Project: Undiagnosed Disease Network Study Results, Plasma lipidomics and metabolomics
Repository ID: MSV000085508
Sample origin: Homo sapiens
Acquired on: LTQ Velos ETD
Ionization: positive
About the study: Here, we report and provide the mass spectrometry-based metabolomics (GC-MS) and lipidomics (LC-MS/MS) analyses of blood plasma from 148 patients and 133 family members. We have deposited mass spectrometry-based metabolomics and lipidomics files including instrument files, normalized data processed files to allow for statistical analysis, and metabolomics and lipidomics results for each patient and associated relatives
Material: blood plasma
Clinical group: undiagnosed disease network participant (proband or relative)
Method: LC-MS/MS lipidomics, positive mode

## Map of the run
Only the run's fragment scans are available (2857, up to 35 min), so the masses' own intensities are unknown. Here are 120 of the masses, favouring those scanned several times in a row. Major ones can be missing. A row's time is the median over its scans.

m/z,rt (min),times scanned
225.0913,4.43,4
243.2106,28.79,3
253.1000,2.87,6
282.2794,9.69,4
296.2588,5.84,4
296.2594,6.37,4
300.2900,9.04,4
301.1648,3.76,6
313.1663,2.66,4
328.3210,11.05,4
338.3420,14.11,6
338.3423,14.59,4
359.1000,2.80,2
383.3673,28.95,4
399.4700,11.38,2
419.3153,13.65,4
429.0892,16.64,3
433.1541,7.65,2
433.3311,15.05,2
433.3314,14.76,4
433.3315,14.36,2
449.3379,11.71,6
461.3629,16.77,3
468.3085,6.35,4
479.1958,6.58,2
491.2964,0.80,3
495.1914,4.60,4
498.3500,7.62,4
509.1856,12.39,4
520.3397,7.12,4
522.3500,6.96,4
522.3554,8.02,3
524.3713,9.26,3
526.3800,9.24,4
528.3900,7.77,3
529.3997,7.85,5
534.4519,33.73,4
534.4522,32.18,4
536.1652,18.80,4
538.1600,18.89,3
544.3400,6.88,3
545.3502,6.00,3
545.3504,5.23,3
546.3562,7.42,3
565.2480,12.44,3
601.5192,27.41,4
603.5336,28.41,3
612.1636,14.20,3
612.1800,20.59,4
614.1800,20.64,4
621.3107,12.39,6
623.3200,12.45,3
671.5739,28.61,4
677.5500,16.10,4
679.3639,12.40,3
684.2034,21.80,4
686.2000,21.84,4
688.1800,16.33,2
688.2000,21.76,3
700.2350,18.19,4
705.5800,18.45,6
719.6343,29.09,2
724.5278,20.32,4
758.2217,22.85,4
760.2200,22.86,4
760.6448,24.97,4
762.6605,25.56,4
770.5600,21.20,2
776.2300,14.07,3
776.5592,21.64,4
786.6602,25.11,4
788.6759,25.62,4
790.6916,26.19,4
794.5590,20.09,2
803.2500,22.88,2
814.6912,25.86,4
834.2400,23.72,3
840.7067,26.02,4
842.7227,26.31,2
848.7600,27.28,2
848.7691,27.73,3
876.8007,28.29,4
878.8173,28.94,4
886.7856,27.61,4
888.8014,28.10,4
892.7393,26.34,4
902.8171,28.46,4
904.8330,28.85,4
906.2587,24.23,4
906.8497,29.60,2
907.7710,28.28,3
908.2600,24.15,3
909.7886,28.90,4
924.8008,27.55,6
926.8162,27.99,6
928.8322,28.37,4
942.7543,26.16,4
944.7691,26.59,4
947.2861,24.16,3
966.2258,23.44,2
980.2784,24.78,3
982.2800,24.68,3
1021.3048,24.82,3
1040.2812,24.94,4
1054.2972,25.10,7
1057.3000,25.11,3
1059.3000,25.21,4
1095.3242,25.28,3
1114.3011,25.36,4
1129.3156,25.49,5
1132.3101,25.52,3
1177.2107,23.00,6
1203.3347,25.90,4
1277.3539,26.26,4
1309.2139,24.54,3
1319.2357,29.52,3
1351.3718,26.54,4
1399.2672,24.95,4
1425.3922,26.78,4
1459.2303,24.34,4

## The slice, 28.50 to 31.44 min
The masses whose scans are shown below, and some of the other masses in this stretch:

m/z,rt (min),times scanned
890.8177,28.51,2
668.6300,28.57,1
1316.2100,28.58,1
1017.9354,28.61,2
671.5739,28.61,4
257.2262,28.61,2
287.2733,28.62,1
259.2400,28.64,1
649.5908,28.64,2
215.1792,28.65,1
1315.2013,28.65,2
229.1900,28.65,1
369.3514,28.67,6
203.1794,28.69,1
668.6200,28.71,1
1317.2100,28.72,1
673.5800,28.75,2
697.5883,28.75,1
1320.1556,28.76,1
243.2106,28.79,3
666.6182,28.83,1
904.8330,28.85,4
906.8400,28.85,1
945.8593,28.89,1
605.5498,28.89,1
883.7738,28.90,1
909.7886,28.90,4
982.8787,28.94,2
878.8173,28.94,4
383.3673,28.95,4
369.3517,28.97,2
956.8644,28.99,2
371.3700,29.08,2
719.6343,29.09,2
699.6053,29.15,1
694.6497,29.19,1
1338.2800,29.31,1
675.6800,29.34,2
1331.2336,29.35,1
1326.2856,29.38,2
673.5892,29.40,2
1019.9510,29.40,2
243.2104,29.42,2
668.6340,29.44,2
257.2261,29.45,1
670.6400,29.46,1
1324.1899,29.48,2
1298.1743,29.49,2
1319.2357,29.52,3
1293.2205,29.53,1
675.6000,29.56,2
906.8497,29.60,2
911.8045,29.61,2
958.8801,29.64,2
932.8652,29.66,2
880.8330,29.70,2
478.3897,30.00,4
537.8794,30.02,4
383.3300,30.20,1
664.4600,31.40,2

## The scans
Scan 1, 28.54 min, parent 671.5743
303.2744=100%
Ion formula C45H76NaO2+; adduct and structure open. This scan alone may not settle the call.

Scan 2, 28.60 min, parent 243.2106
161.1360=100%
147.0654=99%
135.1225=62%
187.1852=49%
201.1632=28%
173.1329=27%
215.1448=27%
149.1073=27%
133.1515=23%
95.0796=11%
Ion formula C18H27+; adduct and structure open. This scan alone may not settle the call. Much of the strong signal is not assigned to this ion.

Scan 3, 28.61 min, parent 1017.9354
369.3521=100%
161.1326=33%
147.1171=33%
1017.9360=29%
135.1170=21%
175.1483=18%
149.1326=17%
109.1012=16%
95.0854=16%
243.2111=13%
Small ions: 161.1326 C12H17+, 149.1326 C11H17+, 147.1171 C11H15+, 135.1170 C10H15+, 109.1012 C8H13+, 95.0854 C7H11+.

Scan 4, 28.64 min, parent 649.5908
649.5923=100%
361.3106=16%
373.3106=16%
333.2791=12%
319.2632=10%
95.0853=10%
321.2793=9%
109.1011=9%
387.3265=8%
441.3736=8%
Tentatively the lipid CE 18:2 (C45H76O2, [M+H]+). Confidence 0.51.
Peak assignments: 649.5923 precursor; 441.3736 C30H49O2+; 387.3265 C26H43O2+; 373.3106 C25H41O2+; 361.3106 C24H41O2+; 333.2791 C22H37O2+; 321.2793 C21H37O2+; 319.2632 C21H35O2+; 109.1011 C8H13+; 95.0853 C7H11+

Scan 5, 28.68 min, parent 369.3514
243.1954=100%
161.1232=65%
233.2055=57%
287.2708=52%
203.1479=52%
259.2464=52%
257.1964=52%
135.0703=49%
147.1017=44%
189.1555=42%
Ion formula C27H45+; adduct and structure open. This scan alone may not settle the call. Much of the strong signal is not assigned to this ion.

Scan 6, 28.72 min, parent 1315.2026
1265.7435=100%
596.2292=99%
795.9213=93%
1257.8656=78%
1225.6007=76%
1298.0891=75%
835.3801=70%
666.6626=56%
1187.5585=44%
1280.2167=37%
Ion formula C90H156NO4+; adduct and structure open. This ion alone may not settle the call.

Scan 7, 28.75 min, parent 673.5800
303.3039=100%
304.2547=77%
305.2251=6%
Tentatively the lipid CE 18:2 (C45H76O2, [M+Na]+). What was isolated is the M+2 isotope of that ion. Confidence 0.51.

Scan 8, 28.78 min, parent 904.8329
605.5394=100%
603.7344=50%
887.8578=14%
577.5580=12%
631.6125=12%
Tentative composition C57H110NO6+. Confidence 0.90.
Peak assignments: 605.5394 C38H71NO4+•; 577.5580 C38H73O3+

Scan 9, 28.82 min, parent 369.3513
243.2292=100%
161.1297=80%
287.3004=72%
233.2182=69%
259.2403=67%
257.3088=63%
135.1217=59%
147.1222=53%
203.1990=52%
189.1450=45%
Ion formula C27H45+; adduct and structure open. This scan alone may not settle the call. Much of the strong signal is not assigned to this ion.

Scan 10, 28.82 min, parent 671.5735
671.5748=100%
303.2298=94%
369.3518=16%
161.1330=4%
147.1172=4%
Comes out with scan 4, and the two masses fit one molecule, C45H76O2, as [M+H]+ there and [M+Na]+ here. Tentatively the lipid CE 18:2 (C45H76O2, [M+Na]+). Confidence 0.58.
Peak assignments: 671.5748 precursor; 369.3518 C27H45+; 303.2298 C18H32NaO2+; 161.1330 C12H17+; 147.1172 C11H15+

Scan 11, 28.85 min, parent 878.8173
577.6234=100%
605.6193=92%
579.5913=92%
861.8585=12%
Ion formula C55H108NO6+; adduct and structure open. This scan alone may not settle the call.

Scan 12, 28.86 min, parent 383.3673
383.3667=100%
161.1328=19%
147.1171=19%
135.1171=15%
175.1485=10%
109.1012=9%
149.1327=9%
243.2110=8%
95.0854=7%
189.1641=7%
Ion formula C28H47+; adduct and structure open. Confidence 1.00.
Peak assignments: 383.3667 precursor; 243.2110 C18H27+ (loss of C10H20); 189.1641 C14H21+ (loss of C14H26); 175.1485 C13H19+; 161.1328 C12H17+; 149.1327 C11H17+; 147.1171 C11H15+; 135.1171 C10H15+; 109.1012 C8H13+; 95.0854 C7H11+

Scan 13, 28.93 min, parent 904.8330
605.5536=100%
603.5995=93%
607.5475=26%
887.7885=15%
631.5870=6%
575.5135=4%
Ion formula C57H110NO6+; adduct and structure open.

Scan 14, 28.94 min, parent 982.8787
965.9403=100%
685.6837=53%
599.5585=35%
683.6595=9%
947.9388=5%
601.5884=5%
Tentative composition C63H116NO6+. Much of the strong signal is not assigned to this ion.

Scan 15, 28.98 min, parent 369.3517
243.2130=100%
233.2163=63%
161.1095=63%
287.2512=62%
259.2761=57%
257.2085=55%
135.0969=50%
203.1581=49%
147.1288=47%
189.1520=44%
Tentative composition C27H45+. This scan alone may not settle the call. Much of the strong signal is not assigned to this ion.

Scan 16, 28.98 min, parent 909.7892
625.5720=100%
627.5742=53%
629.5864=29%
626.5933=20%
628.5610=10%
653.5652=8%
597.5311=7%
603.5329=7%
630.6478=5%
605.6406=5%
Ion formula C57H106NaO6+; adduct and structure open. This scan alone may not settle the call.

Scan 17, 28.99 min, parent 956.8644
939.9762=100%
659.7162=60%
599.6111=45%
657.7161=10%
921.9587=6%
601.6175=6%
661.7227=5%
Tentative composition C61H114NO6+.

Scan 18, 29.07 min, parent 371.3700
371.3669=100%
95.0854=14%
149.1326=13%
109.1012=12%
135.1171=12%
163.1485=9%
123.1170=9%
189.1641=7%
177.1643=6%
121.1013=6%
Tentative composition C27H47+. Confidence 0.80.
Peak assignments: 371.3669 precursor; 189.1641 C14H21+ (loss of C13H26); 177.1643 C13H21+ (loss of C14H26); 163.1485 C12H19+; 149.1326 C11H17+; 135.1171 C10H15+; 123.1170 C9H15+; 121.1013 C9H13+; 109.1012 C8H13+; 95.0854 C7H11+

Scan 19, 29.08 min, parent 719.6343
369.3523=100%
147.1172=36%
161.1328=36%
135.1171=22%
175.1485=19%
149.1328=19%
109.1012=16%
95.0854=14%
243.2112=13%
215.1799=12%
[M+H]+ of C49H82O3; a weak lead is CCCCCc1oc(CCCCCCCCCCC(=O)OC2CCC3(C)C(=CCC4C3CCC3(C)C(C(C)CCCC(C)C)CCC43)C2)c(C)c1C or something close to it. Confidence 0.51.
Peak assignments: 369.3523 C27H45+; 243.2112 C18H27+; 215.1799 C16H23+; 175.1485 C13H19+; 161.1328 C12H17+; 149.1328 C11H17+; 147.1172 C11H15+; 135.1171 C10H15+; 109.1012 C8H13+; 95.0854 C7H11+
Chance of each structure for C49H82O3 [M+H]+: CCCCCc1oc(CCCCCCCCCCC(=O)OC2CCC3(C)C(=CCC4C3CCC3(C)C(C(C)CCCC(C)C)CCC43)C2)c(C)c1C, p=0.21; CCCc1oc(CCCCCCCCCCCCC(=O)OC2CCC3(C)C(=CCC4C3CCC3(C)C(C(C)CCCC(C)C)CCC43)C2)c(C)c1C, p=0.11; other, p=0.68

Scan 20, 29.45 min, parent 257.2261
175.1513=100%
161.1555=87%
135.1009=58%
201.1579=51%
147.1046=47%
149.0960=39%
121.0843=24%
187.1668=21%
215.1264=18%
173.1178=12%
Ion formula C19H29+; adduct and structure open. This scan alone may not settle the call. Much of the strong signal is not assigned to this ion.

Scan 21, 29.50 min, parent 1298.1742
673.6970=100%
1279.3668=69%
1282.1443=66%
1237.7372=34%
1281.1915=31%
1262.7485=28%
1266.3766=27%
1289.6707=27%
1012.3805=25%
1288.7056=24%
Tentative composition C90H153O4+. This ion alone may not settle the call.

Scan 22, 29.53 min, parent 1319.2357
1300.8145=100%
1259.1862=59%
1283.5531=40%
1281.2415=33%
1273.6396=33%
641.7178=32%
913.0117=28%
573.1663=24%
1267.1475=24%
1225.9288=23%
Tentative composition C90H160NO4+. This ion alone may not settle the call.

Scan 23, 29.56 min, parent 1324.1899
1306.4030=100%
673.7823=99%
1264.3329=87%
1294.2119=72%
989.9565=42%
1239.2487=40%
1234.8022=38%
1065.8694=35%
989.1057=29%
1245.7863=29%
Tentative composition C90H156NaO4+. This ion alone may not settle the call.

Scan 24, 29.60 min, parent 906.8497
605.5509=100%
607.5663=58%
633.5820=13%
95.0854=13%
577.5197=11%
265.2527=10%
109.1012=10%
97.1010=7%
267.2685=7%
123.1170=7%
triacylglycerol; TG 54:1; C57H108O6; [M+NH4]+. Only the total of carbons and double bonds is known.
Peak assignments: 633.5820 C41H77O4+; 607.5663 C39H75O4+; 605.5509 C39H73O4+; 577.5197 C37H69O4+; 267.2685 C18H35O+; 265.2527 C18H33O+; 123.1170 C9H15+; 109.1012 C8H13+; 97.1010 C7H13+; 95.0854 C7H11+

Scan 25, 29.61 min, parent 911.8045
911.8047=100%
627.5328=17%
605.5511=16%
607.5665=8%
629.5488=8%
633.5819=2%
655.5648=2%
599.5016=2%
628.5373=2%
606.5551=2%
Elutes with scan 24, and the two masses fit one molecule, C57H108O6, as [M+NH4]+ there and [M+Na]+ here. That would make the ion C57H108NaO6+.
Peak assignments: 911.8047 precursor; 655.5648 C41H76NaO4+; 627.5328 C39H72NaO4+; 605.5511 C39H73O4+; 599.5016 C37H68NaO4+

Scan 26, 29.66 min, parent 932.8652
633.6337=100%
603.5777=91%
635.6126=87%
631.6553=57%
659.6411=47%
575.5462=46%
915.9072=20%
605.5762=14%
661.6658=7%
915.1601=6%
Tentative composition C59H114NO6+. This scan alone may not settle the call.

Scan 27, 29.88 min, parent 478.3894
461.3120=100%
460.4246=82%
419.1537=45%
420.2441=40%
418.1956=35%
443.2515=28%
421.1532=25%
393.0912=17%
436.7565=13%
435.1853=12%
Tentative composition C29H52NO4+.

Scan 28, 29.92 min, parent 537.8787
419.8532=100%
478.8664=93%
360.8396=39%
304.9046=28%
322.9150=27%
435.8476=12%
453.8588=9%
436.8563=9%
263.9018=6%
Reads as inorganic or metal-containing ion. Confidence 0.80.

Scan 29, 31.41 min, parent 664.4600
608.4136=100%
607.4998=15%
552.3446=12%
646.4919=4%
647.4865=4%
[M+H]+ of C42H63O4P; a weak lead is Tris(2,4-di-tert-butylphenyl)phosphate, CC(C)(C)c1ccc(OP(=O)(Oc2ccc(C(C)(C)C)cc2C(C)(C)C)Oc2ccc(C(C)(C)C)cc2C(C)(C)C)c(C(C)(C)C)c1 or something close to it. What was isolated is the M+1 isotope of that ion. Confidence 0.51.

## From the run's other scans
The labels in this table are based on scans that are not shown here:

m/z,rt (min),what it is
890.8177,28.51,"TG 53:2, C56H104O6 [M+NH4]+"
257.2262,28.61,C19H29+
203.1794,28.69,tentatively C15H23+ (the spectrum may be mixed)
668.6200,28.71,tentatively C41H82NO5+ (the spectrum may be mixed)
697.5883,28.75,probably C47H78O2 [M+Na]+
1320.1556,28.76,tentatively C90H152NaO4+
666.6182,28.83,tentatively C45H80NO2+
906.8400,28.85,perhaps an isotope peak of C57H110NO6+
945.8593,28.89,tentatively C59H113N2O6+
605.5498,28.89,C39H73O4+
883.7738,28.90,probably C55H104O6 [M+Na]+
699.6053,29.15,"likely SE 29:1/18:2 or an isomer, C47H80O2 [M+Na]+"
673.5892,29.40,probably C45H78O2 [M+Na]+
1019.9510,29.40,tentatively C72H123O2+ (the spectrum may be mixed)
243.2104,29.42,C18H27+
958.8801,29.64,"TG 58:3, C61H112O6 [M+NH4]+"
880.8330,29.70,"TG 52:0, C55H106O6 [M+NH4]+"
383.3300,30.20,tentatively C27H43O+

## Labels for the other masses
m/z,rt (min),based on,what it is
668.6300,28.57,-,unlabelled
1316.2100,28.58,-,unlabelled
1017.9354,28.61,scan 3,unlabelled
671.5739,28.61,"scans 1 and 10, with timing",probably [M+Na]+ of the molecule that gives 649.5908 (tentatively CE 18:2)
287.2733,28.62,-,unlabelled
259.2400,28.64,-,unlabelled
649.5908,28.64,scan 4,"tentatively CE 18:2, C45H76O2 [M+H]+"
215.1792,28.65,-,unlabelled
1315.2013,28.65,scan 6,probably C90H156NO4+
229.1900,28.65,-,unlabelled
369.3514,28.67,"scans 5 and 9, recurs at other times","probably C27H45+ (the spectrum may be mixed) (perhaps background, or a peak's tail)"
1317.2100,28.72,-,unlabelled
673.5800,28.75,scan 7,perhaps an isotope peak of C45H76NaO2+
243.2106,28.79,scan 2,probably C18H27+ (the spectrum may be mixed)
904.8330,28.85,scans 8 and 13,tentatively C57H110NO6+
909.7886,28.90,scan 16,probably C57H106NaO6+
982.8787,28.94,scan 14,tentatively C63H116NO6+ (the spectrum may be mixed)
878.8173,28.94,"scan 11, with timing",probably [M+NH4]+ of the molecule that gives 883.7738 (C55H104O6)
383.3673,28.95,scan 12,C28H47+
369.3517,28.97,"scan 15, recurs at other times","tentatively C27H45+ (the spectrum may be mixed) (perhaps background, or a peak's tail)"
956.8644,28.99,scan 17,tentatively C61H114NO6+
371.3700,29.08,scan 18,tentatively C27H47+
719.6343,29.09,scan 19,"tentatively CCCCCc1oc(CCCCCCCCCCC(=O)OC2CCC3(C)C(=CCC4C3CCC3(C)C(C(C)CCCC(C)C)CCC43)C2)c(C)c1C or an isomer, C49H82O3 [M+H]+"
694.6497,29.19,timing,probably [M+NH4]+ of the molecule that gives 699.6053 (likely SE 29:1/18:2 or an isomer)
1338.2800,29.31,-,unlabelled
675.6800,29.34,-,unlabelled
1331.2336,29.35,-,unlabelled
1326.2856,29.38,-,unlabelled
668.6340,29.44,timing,probably [M+NH4]+ of the molecule that gives 673.5892 (C45H78O2)
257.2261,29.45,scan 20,probably C19H29+ (the spectrum may be mixed)
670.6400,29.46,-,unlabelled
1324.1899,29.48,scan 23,tentatively C90H156NaO4+
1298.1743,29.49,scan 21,tentatively C90H153O4+
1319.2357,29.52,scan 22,tentatively C90H160NO4+
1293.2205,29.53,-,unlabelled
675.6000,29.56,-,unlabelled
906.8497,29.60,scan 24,"TG 54:1, C57H108O6 [M+NH4]+"
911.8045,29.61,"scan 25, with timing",probably [M+Na]+ of the molecule that gives 906.8497 (TG 54:1)
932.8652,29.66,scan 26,tentatively C59H114NO6+
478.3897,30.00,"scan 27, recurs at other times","tentatively C29H52NO4+ (perhaps background, or a peak's tail)"
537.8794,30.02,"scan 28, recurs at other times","probably an inorganic or metal-containing ion (perhaps background, or a peak's tail)"
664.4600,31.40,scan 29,perhaps an isotope peak of C42H64O4P+

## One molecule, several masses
- At 28.64 min, 2 masses probably come from one molecule, tentatively CE 18:2 (C45H76O2): 649.5908 [M+H]+ and 671.5739 [M+Na]+.
- At 28.90 min, 2 masses probably come from one molecule, C55H104O6: 883.7738 [M+Na]+ and 878.8173 [M+NH4]+.
- At 29.15 min, 2 masses probably come from one molecule, likely SE 29:1/18:2 or an isomer (C47H80O2): 699.6053 [M+Na]+ and 694.6497 [M+NH4]+.
- At 29.40 min, 2 masses probably come from one molecule, C45H78O2: 673.5892 [M+Na]+ and 668.6340 [M+NH4]+.
- At 29.60 min, 2 masses probably come from one molecule, TG 54:1 (C57H108O6): 906.8497 [M+NH4]+ and 911.8045 [M+Na]+.